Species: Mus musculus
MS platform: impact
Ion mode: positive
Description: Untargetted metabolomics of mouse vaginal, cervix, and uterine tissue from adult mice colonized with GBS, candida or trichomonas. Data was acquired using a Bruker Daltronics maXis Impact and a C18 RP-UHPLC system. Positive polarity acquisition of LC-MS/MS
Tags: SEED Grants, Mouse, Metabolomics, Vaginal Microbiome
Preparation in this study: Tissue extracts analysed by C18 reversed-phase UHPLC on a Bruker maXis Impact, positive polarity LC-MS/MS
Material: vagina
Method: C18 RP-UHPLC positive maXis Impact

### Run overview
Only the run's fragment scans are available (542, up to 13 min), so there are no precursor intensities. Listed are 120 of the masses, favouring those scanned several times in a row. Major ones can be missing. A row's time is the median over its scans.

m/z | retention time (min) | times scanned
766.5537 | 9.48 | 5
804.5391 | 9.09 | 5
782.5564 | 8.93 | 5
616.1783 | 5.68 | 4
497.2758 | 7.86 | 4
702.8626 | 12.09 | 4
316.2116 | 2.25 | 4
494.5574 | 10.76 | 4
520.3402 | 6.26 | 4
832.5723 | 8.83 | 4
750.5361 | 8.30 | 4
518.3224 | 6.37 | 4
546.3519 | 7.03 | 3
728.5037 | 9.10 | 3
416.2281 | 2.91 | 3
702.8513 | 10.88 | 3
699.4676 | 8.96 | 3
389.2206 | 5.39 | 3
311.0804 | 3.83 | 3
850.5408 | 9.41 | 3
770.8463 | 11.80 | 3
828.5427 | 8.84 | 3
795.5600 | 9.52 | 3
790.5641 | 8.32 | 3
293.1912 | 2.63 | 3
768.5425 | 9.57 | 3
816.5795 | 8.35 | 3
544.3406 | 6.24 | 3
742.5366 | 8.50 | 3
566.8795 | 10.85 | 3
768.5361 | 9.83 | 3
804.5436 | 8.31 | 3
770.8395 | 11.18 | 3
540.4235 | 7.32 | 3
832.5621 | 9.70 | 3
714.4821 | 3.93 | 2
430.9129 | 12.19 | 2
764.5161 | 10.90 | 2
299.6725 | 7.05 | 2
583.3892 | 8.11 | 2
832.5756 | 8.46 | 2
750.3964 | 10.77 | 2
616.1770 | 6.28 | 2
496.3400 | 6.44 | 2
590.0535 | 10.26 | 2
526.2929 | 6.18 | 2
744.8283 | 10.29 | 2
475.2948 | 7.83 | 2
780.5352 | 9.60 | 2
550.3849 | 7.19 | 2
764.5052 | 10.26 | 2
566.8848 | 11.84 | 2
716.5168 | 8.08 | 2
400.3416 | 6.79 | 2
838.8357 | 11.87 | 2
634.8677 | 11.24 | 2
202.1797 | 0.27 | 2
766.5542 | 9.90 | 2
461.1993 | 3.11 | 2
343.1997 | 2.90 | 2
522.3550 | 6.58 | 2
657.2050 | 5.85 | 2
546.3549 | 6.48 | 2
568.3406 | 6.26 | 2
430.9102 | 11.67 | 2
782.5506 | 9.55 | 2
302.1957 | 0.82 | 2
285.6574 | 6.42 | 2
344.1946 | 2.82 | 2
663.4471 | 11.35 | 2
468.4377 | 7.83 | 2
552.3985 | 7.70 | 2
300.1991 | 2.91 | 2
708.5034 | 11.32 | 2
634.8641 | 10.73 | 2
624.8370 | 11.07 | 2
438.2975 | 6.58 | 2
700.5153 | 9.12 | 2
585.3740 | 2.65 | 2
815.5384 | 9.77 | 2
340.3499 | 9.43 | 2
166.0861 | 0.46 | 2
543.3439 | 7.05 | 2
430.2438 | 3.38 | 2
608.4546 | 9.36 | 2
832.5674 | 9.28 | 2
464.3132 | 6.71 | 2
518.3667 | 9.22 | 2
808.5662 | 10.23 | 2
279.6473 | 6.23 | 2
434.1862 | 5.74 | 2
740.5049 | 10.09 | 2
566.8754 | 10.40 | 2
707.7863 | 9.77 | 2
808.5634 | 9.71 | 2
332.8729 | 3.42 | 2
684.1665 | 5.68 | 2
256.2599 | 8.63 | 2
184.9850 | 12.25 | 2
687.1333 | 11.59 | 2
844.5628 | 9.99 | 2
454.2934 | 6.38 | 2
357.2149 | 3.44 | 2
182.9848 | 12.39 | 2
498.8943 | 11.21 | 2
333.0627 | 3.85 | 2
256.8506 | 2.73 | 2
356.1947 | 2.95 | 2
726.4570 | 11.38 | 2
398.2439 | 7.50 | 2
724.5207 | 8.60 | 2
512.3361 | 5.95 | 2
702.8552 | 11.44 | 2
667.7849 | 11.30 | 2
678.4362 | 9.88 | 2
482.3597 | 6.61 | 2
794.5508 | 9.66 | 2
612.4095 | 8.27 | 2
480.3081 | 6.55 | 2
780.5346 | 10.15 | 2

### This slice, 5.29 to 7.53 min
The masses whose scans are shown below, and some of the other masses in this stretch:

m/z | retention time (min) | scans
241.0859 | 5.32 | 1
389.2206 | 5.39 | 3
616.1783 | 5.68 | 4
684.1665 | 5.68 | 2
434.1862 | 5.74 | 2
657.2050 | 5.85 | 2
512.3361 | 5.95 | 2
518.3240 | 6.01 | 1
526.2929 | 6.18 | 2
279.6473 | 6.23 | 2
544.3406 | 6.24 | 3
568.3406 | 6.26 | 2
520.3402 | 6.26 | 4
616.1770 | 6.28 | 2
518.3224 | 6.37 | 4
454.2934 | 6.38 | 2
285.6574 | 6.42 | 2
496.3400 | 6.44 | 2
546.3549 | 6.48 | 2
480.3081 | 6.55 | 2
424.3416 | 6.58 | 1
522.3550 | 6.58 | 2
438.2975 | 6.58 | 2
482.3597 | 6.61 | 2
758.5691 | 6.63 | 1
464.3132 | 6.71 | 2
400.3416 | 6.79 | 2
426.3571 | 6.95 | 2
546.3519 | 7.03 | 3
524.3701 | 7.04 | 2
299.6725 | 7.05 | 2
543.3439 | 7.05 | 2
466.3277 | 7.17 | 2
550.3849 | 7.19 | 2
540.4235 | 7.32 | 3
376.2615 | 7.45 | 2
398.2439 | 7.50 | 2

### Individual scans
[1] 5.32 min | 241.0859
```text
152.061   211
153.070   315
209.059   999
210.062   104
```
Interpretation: Likely formula C15H12O3 ([M+H]+, ion C15H13O3+).
Ranked candidates for C15H12O3 [M+H]+:
- Methyl 2-benzoylbenzoate, COC(=O)c1ccccc1C(=O)c1ccccc1 0.31
- none of these 0.69
Annotated peaks:
- 209.059 = C14H9O2+
- 153.070 = C12H9+

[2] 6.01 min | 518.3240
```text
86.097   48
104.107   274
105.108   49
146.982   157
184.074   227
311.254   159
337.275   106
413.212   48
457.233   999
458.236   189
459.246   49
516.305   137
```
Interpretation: Likely formula C26H48NO7P ([M+H]+, ion C26H49NO7P+). Some main peaks are unassigned, so the spectrum may be mixed.

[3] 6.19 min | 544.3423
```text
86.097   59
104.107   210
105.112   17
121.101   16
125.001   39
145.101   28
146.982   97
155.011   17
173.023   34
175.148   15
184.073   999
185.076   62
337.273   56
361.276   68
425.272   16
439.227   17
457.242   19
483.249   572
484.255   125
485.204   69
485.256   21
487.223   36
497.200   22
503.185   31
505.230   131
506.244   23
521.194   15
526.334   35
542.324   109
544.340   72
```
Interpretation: Probably LPC 20:4, C28H50NO7P, as [M+H]+.
Annotated peaks:
- 544.340 = C28H51NO7P+ precursor
- 337.273 = C21H37O3+
- 104.107 = C5H14NO+
- 86.097 = C5H12N+

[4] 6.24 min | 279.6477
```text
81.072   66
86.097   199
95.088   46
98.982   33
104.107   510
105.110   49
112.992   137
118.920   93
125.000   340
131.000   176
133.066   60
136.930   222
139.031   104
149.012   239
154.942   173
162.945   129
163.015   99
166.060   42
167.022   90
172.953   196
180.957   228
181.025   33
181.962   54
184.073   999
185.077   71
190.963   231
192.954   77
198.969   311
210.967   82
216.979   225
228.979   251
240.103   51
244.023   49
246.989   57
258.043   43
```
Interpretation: No formula scored well. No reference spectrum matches.

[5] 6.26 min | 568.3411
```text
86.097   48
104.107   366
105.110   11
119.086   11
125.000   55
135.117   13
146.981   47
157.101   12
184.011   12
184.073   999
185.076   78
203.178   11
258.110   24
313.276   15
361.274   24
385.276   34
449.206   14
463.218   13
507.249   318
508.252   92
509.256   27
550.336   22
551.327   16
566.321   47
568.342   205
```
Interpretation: Probably LPC 22:6, C30H50NO7P, as [M+H]+.
Annotated peaks:
- 568.342 = C30H51NO7P+ precursor
- 125.000 = C2H6O4P+
- 104.107 = C5H14NO+
- 86.097 = C5H12N+

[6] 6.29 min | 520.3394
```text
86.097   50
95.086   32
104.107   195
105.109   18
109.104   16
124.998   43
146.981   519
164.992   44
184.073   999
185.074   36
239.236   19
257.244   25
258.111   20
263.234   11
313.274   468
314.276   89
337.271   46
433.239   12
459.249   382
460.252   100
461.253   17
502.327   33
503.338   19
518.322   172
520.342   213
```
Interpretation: Tentatively the lipid LPC 18:2 (C26H50NO7P, [M+H]+).
Annotated peaks:
- 520.342 = C26H51NO7P+ precursor
- 337.271 = C21H37O3+
- 313.274 = C19H37O3+
- 104.107 = C5H14NO+
- 86.097 = C5H12N+

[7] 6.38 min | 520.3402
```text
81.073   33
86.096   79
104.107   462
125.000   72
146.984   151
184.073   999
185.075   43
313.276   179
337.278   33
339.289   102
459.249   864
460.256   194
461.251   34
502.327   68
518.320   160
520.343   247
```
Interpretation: Tentatively the lipid LPC 18:2 (C26H50NO7P, [M+H]+).
Annotated peaks:
- 520.343 = C26H51NO7P+ precursor
- 502.327 = C26H49NO6P+
- 339.289 = C21H39O3+
- 313.276 = C19H37O3+
- 146.984 = C4H4O4P+
- 125.000 = C2H6O4P+
- 104.107 = C5H14NO+
- 86.096 = C5H12N+

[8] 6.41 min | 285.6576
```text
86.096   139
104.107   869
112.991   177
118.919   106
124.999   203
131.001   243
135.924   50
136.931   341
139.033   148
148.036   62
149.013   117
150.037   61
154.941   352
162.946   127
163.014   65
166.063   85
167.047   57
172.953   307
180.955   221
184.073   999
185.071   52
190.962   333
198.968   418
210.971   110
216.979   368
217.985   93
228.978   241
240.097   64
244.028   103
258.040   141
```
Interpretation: Reads as inorganic or metal-containing ion. A better scan would help confirm this.

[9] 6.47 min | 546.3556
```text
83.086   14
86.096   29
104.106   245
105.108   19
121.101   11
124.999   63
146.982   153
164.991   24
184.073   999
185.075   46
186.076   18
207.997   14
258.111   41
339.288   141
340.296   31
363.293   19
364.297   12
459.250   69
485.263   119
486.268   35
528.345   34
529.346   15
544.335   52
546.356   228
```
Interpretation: Probably LPC 20:3, C28H52NO7P, as [M+H]+.
Annotated peaks:
- 546.356 = C28H53NO7P+ precursor
- 459.250 = C23H40O7P+
- 339.288 = C21H39O3+
- 124.999 = C2H6O4P+
- 104.106 = C5H14NO+

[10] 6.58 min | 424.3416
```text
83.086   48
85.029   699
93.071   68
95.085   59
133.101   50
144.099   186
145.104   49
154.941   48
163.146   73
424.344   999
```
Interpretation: Ion formula C25H46NO4+; adduct and structure open.
Annotated peaks:
- 424.344 = C25H46NO4+ precursor
- 133.101 = C10H13+
- 95.085 = C7H11+
- 93.071 = C7H9+
- 85.029 = C4H5O2+
- 83.086 = C6H11+

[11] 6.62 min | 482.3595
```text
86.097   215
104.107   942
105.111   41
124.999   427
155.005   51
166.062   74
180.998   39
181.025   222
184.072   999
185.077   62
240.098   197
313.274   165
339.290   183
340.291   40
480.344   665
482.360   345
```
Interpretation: Probably LPC O-16:0, C24H52NO6P, as [M+H]+.
Annotated peaks:
- 482.360 = C24H53NO6P+ precursor
- 339.290 = C21H39O3+
- 313.274 = C19H37O3+
- 240.098 = C8H19NO5P+
- 181.025 = C5H10O5P+
- 166.062 = C5H13NO3P+
- 124.999 = C2H6O4P+
- 104.107 = C5H14NO+
- 86.097 = C5H12N+

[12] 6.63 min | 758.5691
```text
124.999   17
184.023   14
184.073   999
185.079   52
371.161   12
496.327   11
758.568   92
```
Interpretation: phosphatidylcholine; PC 34:2; C42H80NO8P; [M+H]+.

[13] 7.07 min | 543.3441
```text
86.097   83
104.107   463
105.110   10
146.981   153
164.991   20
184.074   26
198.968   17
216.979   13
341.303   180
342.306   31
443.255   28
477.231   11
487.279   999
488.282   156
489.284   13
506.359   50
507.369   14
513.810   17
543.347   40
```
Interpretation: Tentatively the lipid LPS 18:0 (C24H48NO9P, [M+NH4]+). This ion alone may not settle the call.
Annotated peaks:
- 487.279 = C20H44N2O9P+
- 341.303 = C21H41O3+
- 104.107 = C5H14NO+
- 86.097 = C5H12N+

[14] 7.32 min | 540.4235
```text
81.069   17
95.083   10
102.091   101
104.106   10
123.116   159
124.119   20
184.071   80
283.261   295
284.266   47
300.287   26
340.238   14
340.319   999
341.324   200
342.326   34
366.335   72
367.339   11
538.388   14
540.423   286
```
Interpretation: Likely formula C31H57NO6 ([M+H]+, ion C31H58NO6+). Likely class: Fatty Acyls.
Ranked candidates for C31H57NO6 [M+H]+:
- CCCCCCCCCCCCCCCC(=O)OCCN1C(C)(C)CC(OC(=O)CCC(=O)O)CC1(C)C (in silico) 0.23
- none of these 0.77
Annotated peaks:
- 540.423 = C31H58NO6+ precursor
- 366.335 = C23H44NO2+
- 340.319 = C21H42NO2+
- 283.261 = C18H35O2+
- 123.116 = C9H15+
- 102.091 = C5H12NO+

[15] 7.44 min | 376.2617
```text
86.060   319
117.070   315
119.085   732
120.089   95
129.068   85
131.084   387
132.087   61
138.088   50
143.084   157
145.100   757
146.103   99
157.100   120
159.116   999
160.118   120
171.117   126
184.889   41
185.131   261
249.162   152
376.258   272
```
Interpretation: Likely formula C26H33NO ([M+H]+, ion C26H34NO+).
Annotated peaks:
- 249.162 = C19H21+
- 185.131 = C14H17+
- 171.117 = C13H15+
- 159.116 = C12H15+
- 157.100 = C12H13+
- 145.100 = C11H13+
- 131.084 = C10H11+
- 129.068 = C10H9+
- 119.085 = C9H11+
- 117.070 = C9H9+
- 86.060 = C4H8NO+

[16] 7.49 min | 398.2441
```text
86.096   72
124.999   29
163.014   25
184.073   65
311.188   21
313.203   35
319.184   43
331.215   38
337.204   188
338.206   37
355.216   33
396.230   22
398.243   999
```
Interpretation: Appears at about the same time as scan 15, and the two masses fit one molecule, C26H33NO, as [M+H]+ there and [M+Na]+ here. Going by this scan only: Fragments with one fitting formula: 86.096 C5H12N+. Ranked ion formulas (unconfirmed): C23H32N3O3+, score 0.43. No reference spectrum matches.

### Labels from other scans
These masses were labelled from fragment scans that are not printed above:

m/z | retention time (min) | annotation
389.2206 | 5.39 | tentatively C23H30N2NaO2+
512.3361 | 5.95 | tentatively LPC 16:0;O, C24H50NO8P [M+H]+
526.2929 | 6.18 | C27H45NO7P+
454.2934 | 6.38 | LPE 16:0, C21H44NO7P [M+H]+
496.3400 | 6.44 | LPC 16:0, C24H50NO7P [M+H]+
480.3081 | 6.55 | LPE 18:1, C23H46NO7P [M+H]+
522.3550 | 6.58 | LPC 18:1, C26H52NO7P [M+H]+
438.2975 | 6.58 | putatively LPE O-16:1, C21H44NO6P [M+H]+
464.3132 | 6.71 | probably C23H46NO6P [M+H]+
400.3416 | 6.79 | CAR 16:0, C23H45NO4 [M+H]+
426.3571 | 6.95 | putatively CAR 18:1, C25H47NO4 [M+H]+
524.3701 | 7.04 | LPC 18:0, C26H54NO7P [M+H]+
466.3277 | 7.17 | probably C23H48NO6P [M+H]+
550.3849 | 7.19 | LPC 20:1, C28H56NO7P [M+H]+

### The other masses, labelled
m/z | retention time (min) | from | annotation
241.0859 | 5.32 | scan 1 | probably C15H12O3 [M+H]+
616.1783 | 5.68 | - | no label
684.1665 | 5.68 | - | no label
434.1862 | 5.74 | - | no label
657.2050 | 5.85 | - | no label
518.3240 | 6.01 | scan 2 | probably C26H48NO7P [M+H]+ (the spectrum may be mixed)
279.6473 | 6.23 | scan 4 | no label
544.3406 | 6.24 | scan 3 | likely LPC 20:4, C28H50NO7P [M+H]+
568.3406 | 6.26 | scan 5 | likely LPC 22:6, C30H50NO7P [M+H]+
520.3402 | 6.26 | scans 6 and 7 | tentatively LPC 18:2, C26H50NO7P [M+H]+
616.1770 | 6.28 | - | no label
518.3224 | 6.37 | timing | probably [M+Na]+ of the molecule that gives 496.3400 (LPC 16:0)
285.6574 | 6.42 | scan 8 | probably an inorganic or metal-containing ion
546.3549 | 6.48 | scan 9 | likely LPC 20:3, C28H52NO7P [M+H]+
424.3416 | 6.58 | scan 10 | C25H46NO4+
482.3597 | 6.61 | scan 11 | likely LPC O-16:0, C24H52NO6P [M+H]+
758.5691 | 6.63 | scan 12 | PC 34:2, C42H80NO8P [M+H]+
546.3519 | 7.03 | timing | probably [M+Na]+ of the molecule that gives 524.3701 (LPC 18:0)
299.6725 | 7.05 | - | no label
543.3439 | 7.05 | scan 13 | tentatively LPS 18:0, C24H48NO9P [M+NH4]+
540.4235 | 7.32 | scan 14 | probably C31H57NO6 [M+H]+
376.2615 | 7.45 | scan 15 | probably C26H33NO [M+H]+
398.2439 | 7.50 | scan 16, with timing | probably [M+Na]+ of the molecule that gives 376.2615 (C26H33NO)

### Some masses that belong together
- At 6.44 min, 2 masses probably come from one molecule, LPC 16:0 (C24H50NO7P): 496.3400 [M+H]+ and 518.3224 [M+Na]+.
- At 7.04 min, 2 masses probably come from one molecule, LPC 18:0 (C26H54NO7P): 524.3701 [M+H]+ and 546.3519 [M+Na]+.
- At 7.45 min, 2 masses probably come from one molecule, C26H33NO: 376.2615 [M+H]+ and 398.2439 [M+Na]+.